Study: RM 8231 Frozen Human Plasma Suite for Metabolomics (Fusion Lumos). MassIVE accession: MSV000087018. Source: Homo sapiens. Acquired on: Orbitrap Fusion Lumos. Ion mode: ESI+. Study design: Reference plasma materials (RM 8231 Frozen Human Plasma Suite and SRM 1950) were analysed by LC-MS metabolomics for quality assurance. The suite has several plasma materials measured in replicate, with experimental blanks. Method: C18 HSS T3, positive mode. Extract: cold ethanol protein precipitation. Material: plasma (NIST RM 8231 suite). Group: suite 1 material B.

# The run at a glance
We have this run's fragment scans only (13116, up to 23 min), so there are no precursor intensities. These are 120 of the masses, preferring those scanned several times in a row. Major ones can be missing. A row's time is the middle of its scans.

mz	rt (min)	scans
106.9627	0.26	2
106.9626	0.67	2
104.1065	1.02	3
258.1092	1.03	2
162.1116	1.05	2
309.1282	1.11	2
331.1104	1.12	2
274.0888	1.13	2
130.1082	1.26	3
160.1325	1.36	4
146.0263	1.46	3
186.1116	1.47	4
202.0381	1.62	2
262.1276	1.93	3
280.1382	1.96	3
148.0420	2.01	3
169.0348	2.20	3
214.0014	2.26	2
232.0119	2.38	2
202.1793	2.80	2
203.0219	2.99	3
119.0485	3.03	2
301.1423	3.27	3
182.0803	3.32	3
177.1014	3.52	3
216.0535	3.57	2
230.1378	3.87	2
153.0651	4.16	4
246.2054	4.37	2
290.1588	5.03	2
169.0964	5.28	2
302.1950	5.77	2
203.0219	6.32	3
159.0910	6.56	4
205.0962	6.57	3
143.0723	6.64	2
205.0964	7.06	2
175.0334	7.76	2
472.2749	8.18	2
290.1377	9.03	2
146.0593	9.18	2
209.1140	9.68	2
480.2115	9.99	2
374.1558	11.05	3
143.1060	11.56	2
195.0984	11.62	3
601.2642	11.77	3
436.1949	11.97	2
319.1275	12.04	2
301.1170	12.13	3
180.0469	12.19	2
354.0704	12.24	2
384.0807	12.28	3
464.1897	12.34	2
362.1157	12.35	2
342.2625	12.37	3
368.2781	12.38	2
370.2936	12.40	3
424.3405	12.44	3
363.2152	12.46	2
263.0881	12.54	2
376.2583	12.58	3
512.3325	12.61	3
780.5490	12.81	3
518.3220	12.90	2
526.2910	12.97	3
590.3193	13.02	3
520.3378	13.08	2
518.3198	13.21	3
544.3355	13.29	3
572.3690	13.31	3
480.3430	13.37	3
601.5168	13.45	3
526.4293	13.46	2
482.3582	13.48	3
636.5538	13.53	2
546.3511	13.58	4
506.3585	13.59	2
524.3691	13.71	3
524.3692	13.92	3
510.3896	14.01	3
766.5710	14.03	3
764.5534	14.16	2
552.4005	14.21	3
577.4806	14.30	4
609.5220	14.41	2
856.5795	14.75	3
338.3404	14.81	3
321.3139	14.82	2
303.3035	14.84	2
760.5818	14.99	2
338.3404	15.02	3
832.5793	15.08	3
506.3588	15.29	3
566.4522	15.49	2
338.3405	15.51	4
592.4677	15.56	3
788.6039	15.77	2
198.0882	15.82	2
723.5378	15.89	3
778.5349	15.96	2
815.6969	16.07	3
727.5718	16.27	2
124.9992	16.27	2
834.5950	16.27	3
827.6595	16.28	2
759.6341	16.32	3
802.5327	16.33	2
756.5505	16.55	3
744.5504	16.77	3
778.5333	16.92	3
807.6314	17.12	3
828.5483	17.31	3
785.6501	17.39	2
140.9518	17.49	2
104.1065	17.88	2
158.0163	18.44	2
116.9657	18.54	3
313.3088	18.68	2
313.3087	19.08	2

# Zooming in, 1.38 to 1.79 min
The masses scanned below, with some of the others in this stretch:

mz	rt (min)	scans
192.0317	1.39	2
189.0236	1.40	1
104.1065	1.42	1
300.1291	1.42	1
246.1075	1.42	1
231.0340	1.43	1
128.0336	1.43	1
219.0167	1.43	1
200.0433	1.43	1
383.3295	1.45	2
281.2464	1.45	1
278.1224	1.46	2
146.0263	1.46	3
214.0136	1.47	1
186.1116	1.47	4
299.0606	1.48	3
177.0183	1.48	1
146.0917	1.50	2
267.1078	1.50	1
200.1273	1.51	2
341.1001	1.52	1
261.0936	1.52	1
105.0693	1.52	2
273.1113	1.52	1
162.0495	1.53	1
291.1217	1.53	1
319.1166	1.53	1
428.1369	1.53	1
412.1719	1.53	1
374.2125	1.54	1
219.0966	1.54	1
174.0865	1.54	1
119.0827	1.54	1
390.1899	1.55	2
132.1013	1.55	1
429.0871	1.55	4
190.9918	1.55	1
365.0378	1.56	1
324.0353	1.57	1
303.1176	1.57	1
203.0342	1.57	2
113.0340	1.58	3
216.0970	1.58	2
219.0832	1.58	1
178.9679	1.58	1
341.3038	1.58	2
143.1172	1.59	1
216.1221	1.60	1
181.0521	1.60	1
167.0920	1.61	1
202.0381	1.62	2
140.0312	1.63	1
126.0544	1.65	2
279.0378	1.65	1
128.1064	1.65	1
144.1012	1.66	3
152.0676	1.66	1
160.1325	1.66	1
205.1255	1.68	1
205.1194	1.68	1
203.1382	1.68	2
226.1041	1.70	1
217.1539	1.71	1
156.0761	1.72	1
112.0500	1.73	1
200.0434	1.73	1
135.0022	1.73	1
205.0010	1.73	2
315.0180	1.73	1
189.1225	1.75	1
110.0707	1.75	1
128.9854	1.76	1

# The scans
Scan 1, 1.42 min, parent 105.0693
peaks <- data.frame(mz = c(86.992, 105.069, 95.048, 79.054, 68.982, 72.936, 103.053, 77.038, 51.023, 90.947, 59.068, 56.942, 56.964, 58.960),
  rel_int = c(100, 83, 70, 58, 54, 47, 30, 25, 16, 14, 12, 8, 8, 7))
Best ion formula, uncertain: C8H9+.

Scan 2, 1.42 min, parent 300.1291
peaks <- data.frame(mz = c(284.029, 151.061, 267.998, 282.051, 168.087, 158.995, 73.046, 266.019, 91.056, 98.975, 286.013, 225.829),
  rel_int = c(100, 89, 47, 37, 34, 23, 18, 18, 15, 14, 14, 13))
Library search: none. No formula scored well. Precursor loses C5H8O4 to 168.087. Fragments with one fitting formula: 168.087 C6H10N5O+, 151.061 C6H7N4O+.

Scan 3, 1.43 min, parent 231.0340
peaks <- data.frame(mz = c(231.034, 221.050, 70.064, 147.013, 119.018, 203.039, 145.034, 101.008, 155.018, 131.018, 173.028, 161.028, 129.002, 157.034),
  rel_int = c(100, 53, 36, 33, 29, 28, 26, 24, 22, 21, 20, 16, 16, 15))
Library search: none. No formula scored well. Precursor loses CO to 203.039, C2H2O3 to 157.034, C3H2O3 to 145.034.

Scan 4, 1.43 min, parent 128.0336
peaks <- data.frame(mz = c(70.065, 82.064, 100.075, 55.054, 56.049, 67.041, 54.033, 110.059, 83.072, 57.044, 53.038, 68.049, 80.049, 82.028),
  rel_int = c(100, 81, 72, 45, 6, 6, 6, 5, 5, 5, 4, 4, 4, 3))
Best ion formula, uncertain: C5H6NO3+. The call may need more than this one scan. Some main peaks are unassigned, so the spectrum may be mixed.

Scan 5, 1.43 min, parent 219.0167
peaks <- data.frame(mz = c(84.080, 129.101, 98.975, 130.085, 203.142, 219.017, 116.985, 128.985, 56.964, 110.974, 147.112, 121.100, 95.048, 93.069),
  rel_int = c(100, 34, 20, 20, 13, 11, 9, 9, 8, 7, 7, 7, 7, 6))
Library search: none. No formula scored well.

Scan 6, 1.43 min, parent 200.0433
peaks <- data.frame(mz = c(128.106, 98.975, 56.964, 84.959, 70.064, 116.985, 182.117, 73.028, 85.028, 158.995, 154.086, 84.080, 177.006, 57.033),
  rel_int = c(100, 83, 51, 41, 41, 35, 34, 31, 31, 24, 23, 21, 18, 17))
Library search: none. No formula scored well. Fragments with one fitting formula: 57.033 C3H5O+.

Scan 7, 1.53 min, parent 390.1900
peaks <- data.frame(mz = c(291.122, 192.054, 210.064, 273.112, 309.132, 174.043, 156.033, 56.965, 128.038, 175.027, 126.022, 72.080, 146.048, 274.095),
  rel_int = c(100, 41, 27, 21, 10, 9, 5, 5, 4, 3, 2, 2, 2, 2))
Best ion formula, uncertain: C21H28NO6+. A better scan would help confirm this.

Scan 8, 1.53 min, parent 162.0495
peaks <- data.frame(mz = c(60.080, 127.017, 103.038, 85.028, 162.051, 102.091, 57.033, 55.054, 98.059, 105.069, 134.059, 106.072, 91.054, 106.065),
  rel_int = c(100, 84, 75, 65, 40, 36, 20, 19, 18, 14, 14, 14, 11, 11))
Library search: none. No formula scored well. Fragments with one fitting formula: 91.054 C7H7+.

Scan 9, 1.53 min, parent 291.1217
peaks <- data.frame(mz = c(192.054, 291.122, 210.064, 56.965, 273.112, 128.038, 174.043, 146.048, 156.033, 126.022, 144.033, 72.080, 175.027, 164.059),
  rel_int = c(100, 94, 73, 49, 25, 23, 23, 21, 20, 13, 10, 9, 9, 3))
Reads as calcium adduct ion (CaC10H23N2O5+).

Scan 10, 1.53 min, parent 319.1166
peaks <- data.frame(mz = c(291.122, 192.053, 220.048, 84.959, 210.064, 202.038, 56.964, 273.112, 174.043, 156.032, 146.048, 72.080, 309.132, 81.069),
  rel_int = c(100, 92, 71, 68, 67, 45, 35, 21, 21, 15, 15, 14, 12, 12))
Reads as calcium adduct ion (CaC11H23N2O6+).

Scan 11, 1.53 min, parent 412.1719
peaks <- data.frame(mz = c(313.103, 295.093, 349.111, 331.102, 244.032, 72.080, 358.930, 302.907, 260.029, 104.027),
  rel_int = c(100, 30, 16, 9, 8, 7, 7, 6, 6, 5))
Best ion formula, uncertain: C21H27NNaO6+. This ion alone may not settle the call.
Peak assignments: 72.080 C4H10N+; 313.103 C16H18NaO5+ (loss of C5H9NO)

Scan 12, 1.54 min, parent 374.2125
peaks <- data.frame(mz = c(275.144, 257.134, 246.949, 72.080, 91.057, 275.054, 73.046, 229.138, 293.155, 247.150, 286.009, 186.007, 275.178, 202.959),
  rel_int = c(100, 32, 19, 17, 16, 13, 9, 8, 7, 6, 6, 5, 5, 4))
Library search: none. Ranked ion formulas (unconfirmed): C22H32NO2S+ 0.27. Fragments with one fitting formula: 72.080 C4H10N+.

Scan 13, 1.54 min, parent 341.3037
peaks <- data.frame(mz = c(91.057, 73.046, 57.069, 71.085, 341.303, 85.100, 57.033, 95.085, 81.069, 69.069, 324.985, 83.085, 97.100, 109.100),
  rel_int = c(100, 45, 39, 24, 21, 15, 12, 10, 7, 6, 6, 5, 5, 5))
Ion formula C21H41O3+; adduct and structure open. Some main peaks are unassigned, so the spectrum may be mixed.

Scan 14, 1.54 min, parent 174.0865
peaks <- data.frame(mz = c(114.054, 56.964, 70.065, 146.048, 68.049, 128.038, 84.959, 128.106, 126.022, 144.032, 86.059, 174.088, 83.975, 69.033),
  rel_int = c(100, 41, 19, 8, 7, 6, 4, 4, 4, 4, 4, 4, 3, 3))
Best ion formula, uncertain: C6H12N3O3+.
Structure candidates for C6H11N3O3 [M+H]+, most likely first: 2-oxoarginine, N=C(N)NCCCC(=O)C(=O)O, p=33%; something else, p=67%
Peak assignments: 68.049 C4H6N+; 70.065 C4H8N+; 114.054 C5H8NO2+ (loss of CH4N2O)

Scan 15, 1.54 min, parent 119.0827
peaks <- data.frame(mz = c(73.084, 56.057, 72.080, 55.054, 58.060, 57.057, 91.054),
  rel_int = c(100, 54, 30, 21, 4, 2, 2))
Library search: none. No formula scored well. Fragments with one fitting formula: 72.080 C4H10N+, 55.054 C4H7+.

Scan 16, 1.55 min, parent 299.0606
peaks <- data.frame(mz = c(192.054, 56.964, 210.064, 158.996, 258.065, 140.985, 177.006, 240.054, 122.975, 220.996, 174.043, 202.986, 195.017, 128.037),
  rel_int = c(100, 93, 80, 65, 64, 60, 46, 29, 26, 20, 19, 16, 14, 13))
Reads as calcium adduct ion (CaC12H19O4S+).

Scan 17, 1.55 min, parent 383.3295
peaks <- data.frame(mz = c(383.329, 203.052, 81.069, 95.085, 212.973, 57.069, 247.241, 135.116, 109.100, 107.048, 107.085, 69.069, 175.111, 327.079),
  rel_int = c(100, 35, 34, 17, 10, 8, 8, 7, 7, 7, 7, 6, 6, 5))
Likely formula C27H42O ([M+H]+, ion C27H43O+). Class: Steroids and steroid derivatives.
Structure candidates for C27H42O [M+H]+, most likely first: CC(C)CCCC(C)C1CCC2C3CC=C4CC(O)C=CC4(C)C3=CCC12C, p=19%; 3,5-cholestadien-7-one, CC(C)CCCC(C)C1CCC2C3C(=O)C=C4C=CCCC4(C)C3CCC12C, p=12%; CC(C)CCCC(C)C1CCC2C3C(C=O)=C4C=CCCC4(C)C3CCC12C, p=4%; something else, p=65%
Peak assignments: 57.069 C4H9+; 69.069 C5H9+; 81.069 C6H9+; 95.085 C7H11+; 107.048 C7H7O+; 107.085 C8H11+; 109.100 C8H13+; 135.116 C10H15+; 175.111 C12H15O+; 247.241 C18H31+; 383.329 precursor

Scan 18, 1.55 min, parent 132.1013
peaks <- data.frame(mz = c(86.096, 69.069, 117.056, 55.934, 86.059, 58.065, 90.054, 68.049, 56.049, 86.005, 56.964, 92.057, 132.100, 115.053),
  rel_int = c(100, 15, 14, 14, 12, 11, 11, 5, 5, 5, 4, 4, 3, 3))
Tentatively Isoleucine, CCC(C)C(N)C(=O)O or a related isomer (C6H13NO2, [M+H]+). Class: Carboxylic acids and derivatives.
Peak assignments: 56.049 C3H6N+ (loss of C3H8O2); 58.065 C3H8N+ (loss of C3H6O2); 68.049 C4H6N+; 69.069 C5H9+ (loss of CH5NO2); 86.059 C4H8NO+ (loss of C2H6O); 86.096 C5H12N+ (loss of CH2O2); 90.054 C3H8NO2+ (loss of C3H6); 132.100 precursor

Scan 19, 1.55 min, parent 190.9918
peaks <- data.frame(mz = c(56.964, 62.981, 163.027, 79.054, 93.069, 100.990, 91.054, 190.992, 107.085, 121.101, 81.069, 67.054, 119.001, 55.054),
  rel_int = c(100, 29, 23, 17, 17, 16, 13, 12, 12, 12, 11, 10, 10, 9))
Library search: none. No formula scored well.

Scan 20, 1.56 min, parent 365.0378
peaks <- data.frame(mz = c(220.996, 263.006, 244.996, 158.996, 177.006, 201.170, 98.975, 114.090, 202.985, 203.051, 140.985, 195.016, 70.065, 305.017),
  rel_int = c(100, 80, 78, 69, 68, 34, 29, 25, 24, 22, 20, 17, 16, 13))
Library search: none. Ranked ion formulas (unconfirmed): C10H13N4O9S+ 0.18. Precursor loses C2H4O2 to 305.017, C6H10O5 to 202.985. Fragments with one fitting formula: 114.090 C6H12NO+, 70.065 C4H8N+.

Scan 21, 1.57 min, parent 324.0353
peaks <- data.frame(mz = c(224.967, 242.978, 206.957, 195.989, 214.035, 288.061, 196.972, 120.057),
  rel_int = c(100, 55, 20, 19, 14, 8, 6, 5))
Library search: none. Ranked ion formulas (unconfirmed): C8H17NNaO7P2+ 0.16.

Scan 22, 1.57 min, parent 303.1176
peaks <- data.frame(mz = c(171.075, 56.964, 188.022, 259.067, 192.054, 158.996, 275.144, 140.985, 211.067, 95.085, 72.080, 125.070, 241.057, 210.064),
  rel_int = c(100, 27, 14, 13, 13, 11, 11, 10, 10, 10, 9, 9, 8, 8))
Best ion formula, uncertain: C12H19N2O7+.
Peak assignments: 72.080 C4H10N+; 95.085 C7H11+; 125.070 C6H9N2O+; 171.075 C7H11N2O3+; 259.067 C10H13NO7+•

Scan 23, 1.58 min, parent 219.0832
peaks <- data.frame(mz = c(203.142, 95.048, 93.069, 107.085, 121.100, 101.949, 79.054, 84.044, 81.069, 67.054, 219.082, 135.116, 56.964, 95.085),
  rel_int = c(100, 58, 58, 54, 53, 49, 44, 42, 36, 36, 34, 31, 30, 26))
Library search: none. No formula scored well. Fragments with one fitting formula: 121.100 C9H13+, 107.085 C8H11+, 95.085 C7H11+, 95.048 C6H7O+, 93.069 C7H9+, 84.044 C4H6NO+, 81.069 C6H9+, 79.054 C6H7+, 67.054 C5H7+.

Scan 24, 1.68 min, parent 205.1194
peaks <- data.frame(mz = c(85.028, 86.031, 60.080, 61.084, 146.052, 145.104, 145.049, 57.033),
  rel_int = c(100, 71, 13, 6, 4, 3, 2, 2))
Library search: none. No formula scored well. Fragments with one fitting formula: 85.028 C4H5O2+, 60.080 C3H10N+.

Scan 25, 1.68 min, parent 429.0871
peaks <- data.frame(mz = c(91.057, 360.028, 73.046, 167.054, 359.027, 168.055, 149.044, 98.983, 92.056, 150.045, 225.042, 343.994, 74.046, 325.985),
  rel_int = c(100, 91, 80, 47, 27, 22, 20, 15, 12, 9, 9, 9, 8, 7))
Reads as siloxane background ion. A better scan would help confirm this.

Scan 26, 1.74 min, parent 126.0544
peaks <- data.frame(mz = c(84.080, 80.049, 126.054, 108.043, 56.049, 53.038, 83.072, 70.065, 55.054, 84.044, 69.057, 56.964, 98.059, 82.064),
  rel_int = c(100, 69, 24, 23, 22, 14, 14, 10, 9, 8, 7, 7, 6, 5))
Likely formula C6H7NO2 ([M+H]+, ion C6H8NO2+).
Structure candidates for C6H7NO2 [M+H]+, most likely first: 4-Aminocatechol, Nc1ccc(O)c(O)c1, p=39%; 4-iminocyclohexa-1,5-diene-1,3-diol, N=C1C=CC(O)=CC1O, p=5%; 3,6-Dihydronicotinic acid, O=C(O)C1C=CCN=C1, p=3%; something else, p=53%
Peak assignments: 53.038 C4H5+ (loss of C2H3NO2); 55.054 C4H7+ (loss of C2HNO2); 56.049 C3H6N+ (loss of C3H2O2); 70.065 C4H8N+ (loss of C2O2); 80.049 C5H6N+ (loss of CH2O2); 82.064 C5H8N+ (loss of CO2); 84.044 C4H6NO+ (loss of C2H2O); 98.059 C5H8NO+ (loss of CO); 108.043 C6H6NO+ (loss of H2O); 126.054 precursor

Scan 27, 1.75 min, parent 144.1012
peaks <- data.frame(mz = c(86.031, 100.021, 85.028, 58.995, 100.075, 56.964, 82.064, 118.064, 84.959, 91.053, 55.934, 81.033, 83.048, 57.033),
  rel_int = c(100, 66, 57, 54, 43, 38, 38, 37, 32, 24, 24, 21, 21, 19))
Ion formula C7H14NO2+; adduct and structure open. A better scan would help confirm this. Some main peaks are unassigned, so the spectrum may be mixed.

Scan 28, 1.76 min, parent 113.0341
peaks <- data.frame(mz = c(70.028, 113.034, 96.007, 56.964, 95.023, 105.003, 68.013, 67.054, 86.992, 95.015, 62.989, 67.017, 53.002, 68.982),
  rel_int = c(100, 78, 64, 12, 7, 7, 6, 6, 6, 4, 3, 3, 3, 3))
[M+H]+ of C4H4N2O2; best candidate, uncertain: Uracil, O=c1cc[nH]c(=O)[nH]1. Class: Diazines.
Structure candidates for C4H4N2O2 [M+H]+, most likely first: Uracil, O=c1cc[nH]c(=O)[nH]1, p=60%; something else, p=40%
Peak assignments: 68.013 C3H2NO+ (loss of CH3NO); 70.028 C3H4NO+ (loss of HNCO); 95.023 C4H3N2O+ (loss of H2O); 96.007 C4H2NO2+ (loss of NH3); 113.034 precursor

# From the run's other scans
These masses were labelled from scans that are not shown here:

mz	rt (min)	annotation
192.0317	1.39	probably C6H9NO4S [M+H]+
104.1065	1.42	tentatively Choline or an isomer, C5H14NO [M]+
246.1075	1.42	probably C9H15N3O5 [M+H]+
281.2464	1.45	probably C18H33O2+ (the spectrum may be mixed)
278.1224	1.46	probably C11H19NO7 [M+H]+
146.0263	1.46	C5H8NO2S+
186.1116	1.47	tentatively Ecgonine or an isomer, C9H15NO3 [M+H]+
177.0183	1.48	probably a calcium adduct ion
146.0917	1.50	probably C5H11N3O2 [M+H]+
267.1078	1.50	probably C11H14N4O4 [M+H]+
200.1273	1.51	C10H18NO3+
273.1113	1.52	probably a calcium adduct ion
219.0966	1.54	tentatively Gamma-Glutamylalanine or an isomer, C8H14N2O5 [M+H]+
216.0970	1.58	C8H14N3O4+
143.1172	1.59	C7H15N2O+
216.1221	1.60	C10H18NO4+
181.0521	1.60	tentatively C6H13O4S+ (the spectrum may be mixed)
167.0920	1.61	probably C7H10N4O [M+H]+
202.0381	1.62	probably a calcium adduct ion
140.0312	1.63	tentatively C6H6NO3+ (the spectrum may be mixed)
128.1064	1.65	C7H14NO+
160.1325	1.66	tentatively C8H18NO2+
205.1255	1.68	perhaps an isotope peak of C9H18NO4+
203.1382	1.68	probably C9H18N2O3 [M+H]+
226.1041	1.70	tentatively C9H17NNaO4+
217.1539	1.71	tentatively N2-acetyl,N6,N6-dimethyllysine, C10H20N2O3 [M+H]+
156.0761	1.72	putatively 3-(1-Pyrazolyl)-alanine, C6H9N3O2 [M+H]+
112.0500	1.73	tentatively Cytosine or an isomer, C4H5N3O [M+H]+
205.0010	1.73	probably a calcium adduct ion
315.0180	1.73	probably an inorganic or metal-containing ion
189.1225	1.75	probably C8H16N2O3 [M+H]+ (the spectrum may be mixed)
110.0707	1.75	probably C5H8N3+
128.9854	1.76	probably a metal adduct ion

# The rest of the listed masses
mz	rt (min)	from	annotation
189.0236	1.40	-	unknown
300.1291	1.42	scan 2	unknown
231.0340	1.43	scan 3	unknown
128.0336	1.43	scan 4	tentatively C5H6NO3+ (the spectrum may be mixed)
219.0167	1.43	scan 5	unknown
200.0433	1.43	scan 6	unknown
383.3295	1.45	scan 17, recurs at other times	probably C27H42O [M+H]+ (perhaps background, or a peak's tail)
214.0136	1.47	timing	probably [M+Na]+ of the molecule that gives 192.0317 (C6H9NO4S)
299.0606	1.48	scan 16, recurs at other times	probably a calcium adduct ion (perhaps background, or a peak's tail)
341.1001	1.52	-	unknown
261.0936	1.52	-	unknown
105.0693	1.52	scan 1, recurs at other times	tentatively C8H9+ (perhaps background, or a peak's tail)
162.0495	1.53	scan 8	unknown
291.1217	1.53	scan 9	probably a calcium adduct ion
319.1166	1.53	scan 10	probably a calcium adduct ion
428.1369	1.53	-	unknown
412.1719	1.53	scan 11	tentatively C21H27NNaO6+
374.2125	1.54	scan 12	unknown
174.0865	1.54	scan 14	tentatively C6H12N3O3+
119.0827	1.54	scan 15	unknown
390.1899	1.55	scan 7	tentatively C21H28NO6+
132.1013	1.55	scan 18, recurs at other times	tentatively Isoleucine or an isomer, C6H13NO2 [M+H]+ (perhaps background, or a peak's tail)
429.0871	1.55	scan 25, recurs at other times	probably a siloxane background ion (perhaps background, or a peak's tail)
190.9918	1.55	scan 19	unknown
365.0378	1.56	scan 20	unknown
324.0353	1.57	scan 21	unknown
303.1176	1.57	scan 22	tentatively C12H19N2O7+
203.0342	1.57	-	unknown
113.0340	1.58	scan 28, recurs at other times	tentatively Uracil, C4H4N2O2 [M+H]+ (perhaps background, or a peak's tail)
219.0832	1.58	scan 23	unknown
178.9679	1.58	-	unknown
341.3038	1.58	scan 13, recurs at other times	probably C21H41O3+ (the spectrum may be mixed) (perhaps background, or a peak's tail)
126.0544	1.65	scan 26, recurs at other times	probably C6H7NO2 [M+H]+ (perhaps background, or a peak's tail)
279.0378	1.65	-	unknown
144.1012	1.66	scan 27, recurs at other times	probably C7H14NO2+ (the spectrum may be mixed) (perhaps background, or a peak's tail)
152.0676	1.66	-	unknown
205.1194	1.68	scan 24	unknown
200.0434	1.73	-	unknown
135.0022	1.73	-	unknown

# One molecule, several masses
- At 1.39 min, 2 masses probably come from one molecule, C6H9NO4S: 192.0317 [M+H]+ and 214.0136 [M+Na]+.